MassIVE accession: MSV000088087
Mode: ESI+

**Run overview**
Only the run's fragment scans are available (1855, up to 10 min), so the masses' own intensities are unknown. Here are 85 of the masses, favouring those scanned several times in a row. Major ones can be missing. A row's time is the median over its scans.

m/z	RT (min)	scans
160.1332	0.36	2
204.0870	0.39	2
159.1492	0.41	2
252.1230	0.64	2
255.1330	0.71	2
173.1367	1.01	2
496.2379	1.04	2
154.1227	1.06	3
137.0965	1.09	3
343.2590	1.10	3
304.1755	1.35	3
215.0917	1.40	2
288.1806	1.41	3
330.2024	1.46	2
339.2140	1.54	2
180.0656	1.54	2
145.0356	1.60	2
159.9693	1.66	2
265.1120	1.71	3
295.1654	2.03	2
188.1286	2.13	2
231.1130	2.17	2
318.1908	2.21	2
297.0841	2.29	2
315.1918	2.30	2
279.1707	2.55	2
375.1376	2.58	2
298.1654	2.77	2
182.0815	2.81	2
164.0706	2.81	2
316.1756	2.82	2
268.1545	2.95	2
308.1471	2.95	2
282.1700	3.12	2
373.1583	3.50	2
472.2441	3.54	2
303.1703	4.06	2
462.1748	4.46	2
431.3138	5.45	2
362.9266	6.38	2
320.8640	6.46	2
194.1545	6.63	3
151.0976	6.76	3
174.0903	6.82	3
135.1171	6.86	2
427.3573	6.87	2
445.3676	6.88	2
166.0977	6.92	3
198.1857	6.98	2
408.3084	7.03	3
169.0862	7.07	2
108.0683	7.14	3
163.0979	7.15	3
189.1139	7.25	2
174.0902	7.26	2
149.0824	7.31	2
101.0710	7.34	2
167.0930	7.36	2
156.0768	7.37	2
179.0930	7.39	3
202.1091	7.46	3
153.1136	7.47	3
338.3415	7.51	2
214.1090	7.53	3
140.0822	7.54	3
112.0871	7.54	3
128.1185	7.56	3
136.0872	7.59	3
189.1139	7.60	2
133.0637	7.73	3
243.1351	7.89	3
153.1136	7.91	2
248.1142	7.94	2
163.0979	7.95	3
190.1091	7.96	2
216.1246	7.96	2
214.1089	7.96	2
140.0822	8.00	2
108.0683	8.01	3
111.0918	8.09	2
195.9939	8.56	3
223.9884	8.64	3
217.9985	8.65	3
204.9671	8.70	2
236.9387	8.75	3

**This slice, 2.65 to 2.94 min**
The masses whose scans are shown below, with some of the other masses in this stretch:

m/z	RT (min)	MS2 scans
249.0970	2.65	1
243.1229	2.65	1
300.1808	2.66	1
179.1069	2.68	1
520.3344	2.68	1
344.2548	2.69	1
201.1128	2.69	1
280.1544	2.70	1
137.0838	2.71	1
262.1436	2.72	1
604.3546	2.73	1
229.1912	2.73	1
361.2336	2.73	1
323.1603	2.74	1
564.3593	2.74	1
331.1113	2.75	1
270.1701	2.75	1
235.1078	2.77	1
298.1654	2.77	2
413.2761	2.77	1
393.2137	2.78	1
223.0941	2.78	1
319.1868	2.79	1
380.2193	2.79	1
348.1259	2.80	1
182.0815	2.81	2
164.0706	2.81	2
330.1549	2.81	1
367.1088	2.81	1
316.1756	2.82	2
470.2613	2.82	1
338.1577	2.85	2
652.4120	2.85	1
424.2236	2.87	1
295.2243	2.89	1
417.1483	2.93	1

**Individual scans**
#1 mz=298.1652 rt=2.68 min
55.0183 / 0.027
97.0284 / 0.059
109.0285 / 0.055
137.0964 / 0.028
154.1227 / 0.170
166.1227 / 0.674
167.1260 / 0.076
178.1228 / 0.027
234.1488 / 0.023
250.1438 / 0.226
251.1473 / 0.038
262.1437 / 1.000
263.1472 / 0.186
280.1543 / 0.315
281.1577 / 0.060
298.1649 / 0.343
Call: The ion is C15H24NO5+. Confidence 0.95.

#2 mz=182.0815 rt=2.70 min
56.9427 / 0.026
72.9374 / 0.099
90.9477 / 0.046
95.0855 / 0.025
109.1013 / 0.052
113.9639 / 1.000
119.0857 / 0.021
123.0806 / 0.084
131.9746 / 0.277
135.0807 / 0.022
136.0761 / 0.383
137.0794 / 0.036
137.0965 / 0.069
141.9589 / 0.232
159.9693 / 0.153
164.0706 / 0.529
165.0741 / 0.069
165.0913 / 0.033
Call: Precursor loses H2O to 164.0706, CH2O2 to 136.0761. Best ion formula, uncertain: C9H12NO3+. Much of the strong signal is not assigned to this ion.

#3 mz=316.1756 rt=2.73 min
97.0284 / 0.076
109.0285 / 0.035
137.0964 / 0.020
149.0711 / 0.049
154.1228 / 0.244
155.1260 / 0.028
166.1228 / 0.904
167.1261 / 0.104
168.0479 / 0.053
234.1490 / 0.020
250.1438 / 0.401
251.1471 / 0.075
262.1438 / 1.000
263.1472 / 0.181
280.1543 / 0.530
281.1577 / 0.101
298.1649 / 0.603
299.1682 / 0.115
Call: Likely formula C15H25NO6 ([M+H]+, ion C15H26NO6+). Confidence 0.86.
Ranked candidates for C15H25NO6 [M+H]+:
O=C(CN1CC2(CCCCC2)CC1=O)C(O)C(O)C(O)CO (in silico) (15%)
none of these (85%)

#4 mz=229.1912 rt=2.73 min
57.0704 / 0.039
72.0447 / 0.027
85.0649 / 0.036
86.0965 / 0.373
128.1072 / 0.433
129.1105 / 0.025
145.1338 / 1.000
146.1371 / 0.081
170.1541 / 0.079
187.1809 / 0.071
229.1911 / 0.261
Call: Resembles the [M+H]+ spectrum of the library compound (CCC(=O)NCCCCCNC(C)=O, m/z 201.1598); the precursor differs by +C2H4. That gives C12H24N2O2 ([M+H]+).

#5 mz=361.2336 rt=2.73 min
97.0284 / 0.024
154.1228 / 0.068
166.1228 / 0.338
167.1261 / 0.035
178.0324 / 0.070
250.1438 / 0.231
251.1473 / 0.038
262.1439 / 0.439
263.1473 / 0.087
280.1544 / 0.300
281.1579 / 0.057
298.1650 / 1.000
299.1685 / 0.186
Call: Best ion formula, uncertain: C17H33N2O6+. Confidence 0.51.

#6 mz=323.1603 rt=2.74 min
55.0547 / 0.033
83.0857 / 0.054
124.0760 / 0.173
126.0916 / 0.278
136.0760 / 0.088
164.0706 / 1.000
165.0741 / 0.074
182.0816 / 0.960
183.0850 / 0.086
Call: Best ion formula, uncertain: C16H23N2O5+. Confidence 0.51.

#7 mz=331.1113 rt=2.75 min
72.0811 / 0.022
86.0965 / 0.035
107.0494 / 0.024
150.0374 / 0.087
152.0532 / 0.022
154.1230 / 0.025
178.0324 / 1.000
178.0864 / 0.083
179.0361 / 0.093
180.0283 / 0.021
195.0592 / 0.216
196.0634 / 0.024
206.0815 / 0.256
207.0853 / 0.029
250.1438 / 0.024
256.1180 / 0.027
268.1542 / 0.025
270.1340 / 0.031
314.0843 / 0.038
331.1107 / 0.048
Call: Likely NCCN1C(=O)C(O)C(c2ccc(O)cc2)Sc2ccccc21 (C17H18N2O3S, [M+H]+). Confidence 0.73. Class: Benzothiazepines.
Ranked candidates for C17H18N2O3S [M+H]+:
NCCN1C(=O)C(O)C(c2ccc(O)cc2)Sc2ccccc21 (73%)
none of these (27%)

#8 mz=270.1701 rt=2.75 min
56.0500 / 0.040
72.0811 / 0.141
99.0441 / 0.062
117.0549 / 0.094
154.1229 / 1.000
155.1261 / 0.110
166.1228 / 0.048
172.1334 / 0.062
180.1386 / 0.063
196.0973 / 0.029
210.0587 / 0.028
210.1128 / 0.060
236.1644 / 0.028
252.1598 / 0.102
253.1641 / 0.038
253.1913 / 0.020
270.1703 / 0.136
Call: The ion is C14H24NO4+. Confidence 0.97.

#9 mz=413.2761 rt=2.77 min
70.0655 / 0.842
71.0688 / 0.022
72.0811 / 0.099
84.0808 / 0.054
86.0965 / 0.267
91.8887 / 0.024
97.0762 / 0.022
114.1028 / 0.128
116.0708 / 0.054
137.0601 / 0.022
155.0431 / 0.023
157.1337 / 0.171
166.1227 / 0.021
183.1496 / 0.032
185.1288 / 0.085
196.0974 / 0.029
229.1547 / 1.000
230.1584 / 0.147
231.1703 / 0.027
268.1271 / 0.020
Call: Likely formula C20H36N4O5 ([M+H]+, ion C20H37N4O5+). Confidence 0.98. Class: Polypeptides.

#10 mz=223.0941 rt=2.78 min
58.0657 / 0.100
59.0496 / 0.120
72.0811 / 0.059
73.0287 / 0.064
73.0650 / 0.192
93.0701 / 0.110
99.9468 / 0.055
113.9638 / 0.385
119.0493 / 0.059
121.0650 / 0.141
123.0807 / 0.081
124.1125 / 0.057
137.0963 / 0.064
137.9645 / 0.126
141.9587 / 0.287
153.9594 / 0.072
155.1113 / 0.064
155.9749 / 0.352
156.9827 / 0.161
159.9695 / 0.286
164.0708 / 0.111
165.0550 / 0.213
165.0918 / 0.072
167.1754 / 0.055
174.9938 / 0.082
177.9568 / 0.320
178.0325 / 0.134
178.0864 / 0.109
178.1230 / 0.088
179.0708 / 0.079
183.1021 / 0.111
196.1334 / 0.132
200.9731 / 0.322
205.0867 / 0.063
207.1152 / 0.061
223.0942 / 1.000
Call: Likely inorganic or metal-containing ion. Confidence 0.80.

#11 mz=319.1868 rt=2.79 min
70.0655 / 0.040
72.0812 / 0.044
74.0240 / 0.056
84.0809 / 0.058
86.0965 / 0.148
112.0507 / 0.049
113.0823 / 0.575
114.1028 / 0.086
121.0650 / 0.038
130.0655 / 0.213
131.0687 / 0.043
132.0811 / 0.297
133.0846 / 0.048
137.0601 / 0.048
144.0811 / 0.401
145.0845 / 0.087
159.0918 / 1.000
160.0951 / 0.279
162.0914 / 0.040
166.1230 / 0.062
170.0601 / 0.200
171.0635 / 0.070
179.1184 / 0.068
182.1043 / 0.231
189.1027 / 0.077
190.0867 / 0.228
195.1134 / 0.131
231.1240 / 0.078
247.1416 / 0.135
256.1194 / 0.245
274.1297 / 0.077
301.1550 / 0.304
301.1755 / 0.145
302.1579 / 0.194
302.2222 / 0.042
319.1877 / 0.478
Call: Precursor loses H2O to 301.1755. Low-mass fragments fit 166.1230 C10H16NO+, 114.1028 C5H12N3+, 113.0823 C4H9N4+, 86.0965 C5H12N+, 84.0809 C5H10N+. No formula scored well. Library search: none.

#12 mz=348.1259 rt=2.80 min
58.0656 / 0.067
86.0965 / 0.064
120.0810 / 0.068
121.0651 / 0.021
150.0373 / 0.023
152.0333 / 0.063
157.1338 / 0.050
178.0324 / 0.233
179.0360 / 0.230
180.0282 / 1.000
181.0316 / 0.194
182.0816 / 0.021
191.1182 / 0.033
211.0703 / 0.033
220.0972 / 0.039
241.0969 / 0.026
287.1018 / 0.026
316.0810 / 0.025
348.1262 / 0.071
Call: Low-mass fragments fit 120.0810 C8H10N+, 86.0965 C5H12N+, 58.0656 C3H8N+. No formula scored well. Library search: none.

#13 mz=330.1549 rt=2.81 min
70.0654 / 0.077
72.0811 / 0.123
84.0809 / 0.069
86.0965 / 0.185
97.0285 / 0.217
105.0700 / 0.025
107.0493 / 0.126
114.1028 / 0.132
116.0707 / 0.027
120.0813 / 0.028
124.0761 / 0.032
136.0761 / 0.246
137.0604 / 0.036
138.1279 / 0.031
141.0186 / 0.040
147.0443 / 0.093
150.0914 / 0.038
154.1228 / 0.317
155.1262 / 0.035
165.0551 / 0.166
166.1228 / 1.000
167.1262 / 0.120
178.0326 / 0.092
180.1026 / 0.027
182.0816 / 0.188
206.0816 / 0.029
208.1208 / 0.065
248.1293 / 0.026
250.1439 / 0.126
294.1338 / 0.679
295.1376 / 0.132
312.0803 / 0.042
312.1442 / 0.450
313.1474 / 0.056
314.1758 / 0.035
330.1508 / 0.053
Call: The ion is C15H24NO7+. Confidence 0.98.

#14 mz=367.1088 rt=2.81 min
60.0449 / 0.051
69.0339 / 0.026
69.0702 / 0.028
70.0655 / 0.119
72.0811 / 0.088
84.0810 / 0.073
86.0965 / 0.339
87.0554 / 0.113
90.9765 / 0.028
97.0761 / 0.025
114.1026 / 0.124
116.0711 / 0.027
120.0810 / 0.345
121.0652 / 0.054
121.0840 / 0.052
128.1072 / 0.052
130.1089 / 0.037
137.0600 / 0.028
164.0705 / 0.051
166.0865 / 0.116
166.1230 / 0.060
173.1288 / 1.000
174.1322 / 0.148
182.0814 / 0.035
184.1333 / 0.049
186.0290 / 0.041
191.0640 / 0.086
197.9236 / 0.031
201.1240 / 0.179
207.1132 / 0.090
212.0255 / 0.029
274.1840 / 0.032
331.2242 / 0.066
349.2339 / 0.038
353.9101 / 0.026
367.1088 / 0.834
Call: Low-mass fragments fit 166.0865 C9H12NO2+, 120.0810 C8H10N+, 114.1026 C5H12N3+, 86.0965 C5H12N+, 70.0655 C4H8N+. Commonly read as 120.0810 (phenylalanine immonium), 86.0965 (leucine or isoleucine immonium), though other structures fit. Tentative formulas, best first: C18H20N2NaO3S+, score 0.14. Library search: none.

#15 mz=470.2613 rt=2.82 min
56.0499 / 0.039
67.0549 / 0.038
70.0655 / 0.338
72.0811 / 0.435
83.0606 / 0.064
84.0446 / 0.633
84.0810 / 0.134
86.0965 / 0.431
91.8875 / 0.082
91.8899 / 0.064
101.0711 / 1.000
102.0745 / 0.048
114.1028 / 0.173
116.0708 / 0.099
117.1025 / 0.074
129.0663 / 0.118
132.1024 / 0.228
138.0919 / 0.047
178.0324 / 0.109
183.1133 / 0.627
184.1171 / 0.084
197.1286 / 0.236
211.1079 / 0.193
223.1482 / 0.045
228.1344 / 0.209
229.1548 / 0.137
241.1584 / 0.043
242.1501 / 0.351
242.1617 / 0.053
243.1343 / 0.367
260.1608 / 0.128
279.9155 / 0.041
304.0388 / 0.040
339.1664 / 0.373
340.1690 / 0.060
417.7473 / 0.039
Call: Likely formula C21H35N5O7 ([M+H]+, ion C21H36N5O7+). Confidence 0.94. Class: Polypeptides.

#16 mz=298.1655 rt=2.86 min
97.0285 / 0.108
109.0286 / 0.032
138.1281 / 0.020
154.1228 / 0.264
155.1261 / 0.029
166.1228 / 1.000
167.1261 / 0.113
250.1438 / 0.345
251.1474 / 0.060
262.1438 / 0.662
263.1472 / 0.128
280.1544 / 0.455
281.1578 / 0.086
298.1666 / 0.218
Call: Comes out with scan 3, and the two masses fit one molecule, C15H25NO6, as [M+H]+ there and [M+H-H2O]+ here. So this ion is probably C15H24NO5+.

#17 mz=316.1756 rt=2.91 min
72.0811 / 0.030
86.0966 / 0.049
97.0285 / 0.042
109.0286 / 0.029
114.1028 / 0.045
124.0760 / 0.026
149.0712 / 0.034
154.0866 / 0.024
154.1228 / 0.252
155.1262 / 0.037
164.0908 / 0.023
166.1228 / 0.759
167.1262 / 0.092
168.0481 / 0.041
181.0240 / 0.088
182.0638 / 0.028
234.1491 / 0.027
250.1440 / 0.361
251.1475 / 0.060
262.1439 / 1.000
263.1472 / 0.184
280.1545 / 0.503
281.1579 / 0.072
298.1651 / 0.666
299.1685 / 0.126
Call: Likely formula C15H25NO6 ([M+H]+, ion C15H26NO6+). Confidence 0.86.
Ranked candidates for C15H25NO6 [M+H]+:
O=C(CN1CC2(CCCCC2)CC1=O)C(O)C(O)C(O)CO (in silico) (15%)
none of these (85%)

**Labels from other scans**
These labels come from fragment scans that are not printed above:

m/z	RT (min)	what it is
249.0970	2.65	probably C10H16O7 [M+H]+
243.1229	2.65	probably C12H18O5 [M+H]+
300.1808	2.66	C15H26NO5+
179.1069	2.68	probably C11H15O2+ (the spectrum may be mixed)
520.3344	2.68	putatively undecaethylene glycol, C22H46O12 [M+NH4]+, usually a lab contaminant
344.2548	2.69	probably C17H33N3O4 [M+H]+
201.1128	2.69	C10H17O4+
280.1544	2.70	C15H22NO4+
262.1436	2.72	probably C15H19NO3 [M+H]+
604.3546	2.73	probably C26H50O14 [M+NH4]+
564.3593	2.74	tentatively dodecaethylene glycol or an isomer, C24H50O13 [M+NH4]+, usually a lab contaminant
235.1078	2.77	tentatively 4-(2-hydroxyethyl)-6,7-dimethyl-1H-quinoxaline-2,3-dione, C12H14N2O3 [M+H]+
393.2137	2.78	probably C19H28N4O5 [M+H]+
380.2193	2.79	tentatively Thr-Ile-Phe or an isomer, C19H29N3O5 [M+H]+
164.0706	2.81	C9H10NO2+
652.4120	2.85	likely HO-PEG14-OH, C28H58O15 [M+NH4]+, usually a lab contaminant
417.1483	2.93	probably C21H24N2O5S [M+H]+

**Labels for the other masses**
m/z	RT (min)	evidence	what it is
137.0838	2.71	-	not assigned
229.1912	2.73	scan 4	probably C12H24N2O2 [M+H]+
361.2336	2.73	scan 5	tentatively C17H33N2O6+
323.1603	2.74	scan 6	tentatively C16H23N2O5+
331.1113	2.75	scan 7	likely NCCN1C(=O)C(O)C(c2ccc(O)cc2)Sc2ccccc21, C17H18N2O3S [M+H]+
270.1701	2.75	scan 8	C14H24NO4+
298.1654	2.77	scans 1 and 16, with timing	probably [M+H-H2O]+ of the molecule that gives 316.1756 (C15H25NO6)
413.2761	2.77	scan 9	probably C20H36N4O5 [M+H]+
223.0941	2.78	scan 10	probably an inorganic or metal-containing ion
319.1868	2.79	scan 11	not assigned
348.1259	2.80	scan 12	not assigned
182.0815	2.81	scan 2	tentatively C9H12NO3+ (the spectrum may be mixed)
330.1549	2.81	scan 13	C15H24NO7+
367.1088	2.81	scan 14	not assigned
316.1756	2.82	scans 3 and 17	probably C15H25NO6 [M+H]+
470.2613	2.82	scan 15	probably C21H35N5O7 [M+H]+
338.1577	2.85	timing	probably [M+Na]+ of the molecule that gives 316.1756 (C15H25NO6)
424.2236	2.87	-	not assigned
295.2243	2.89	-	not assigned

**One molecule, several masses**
- At 2.82 min, 3 masses probably come from one molecule, C15H25NO6: 316.1756 [M+H]+, 338.1577 [M+Na]+ and 298.1654 [M+H-H2O]+.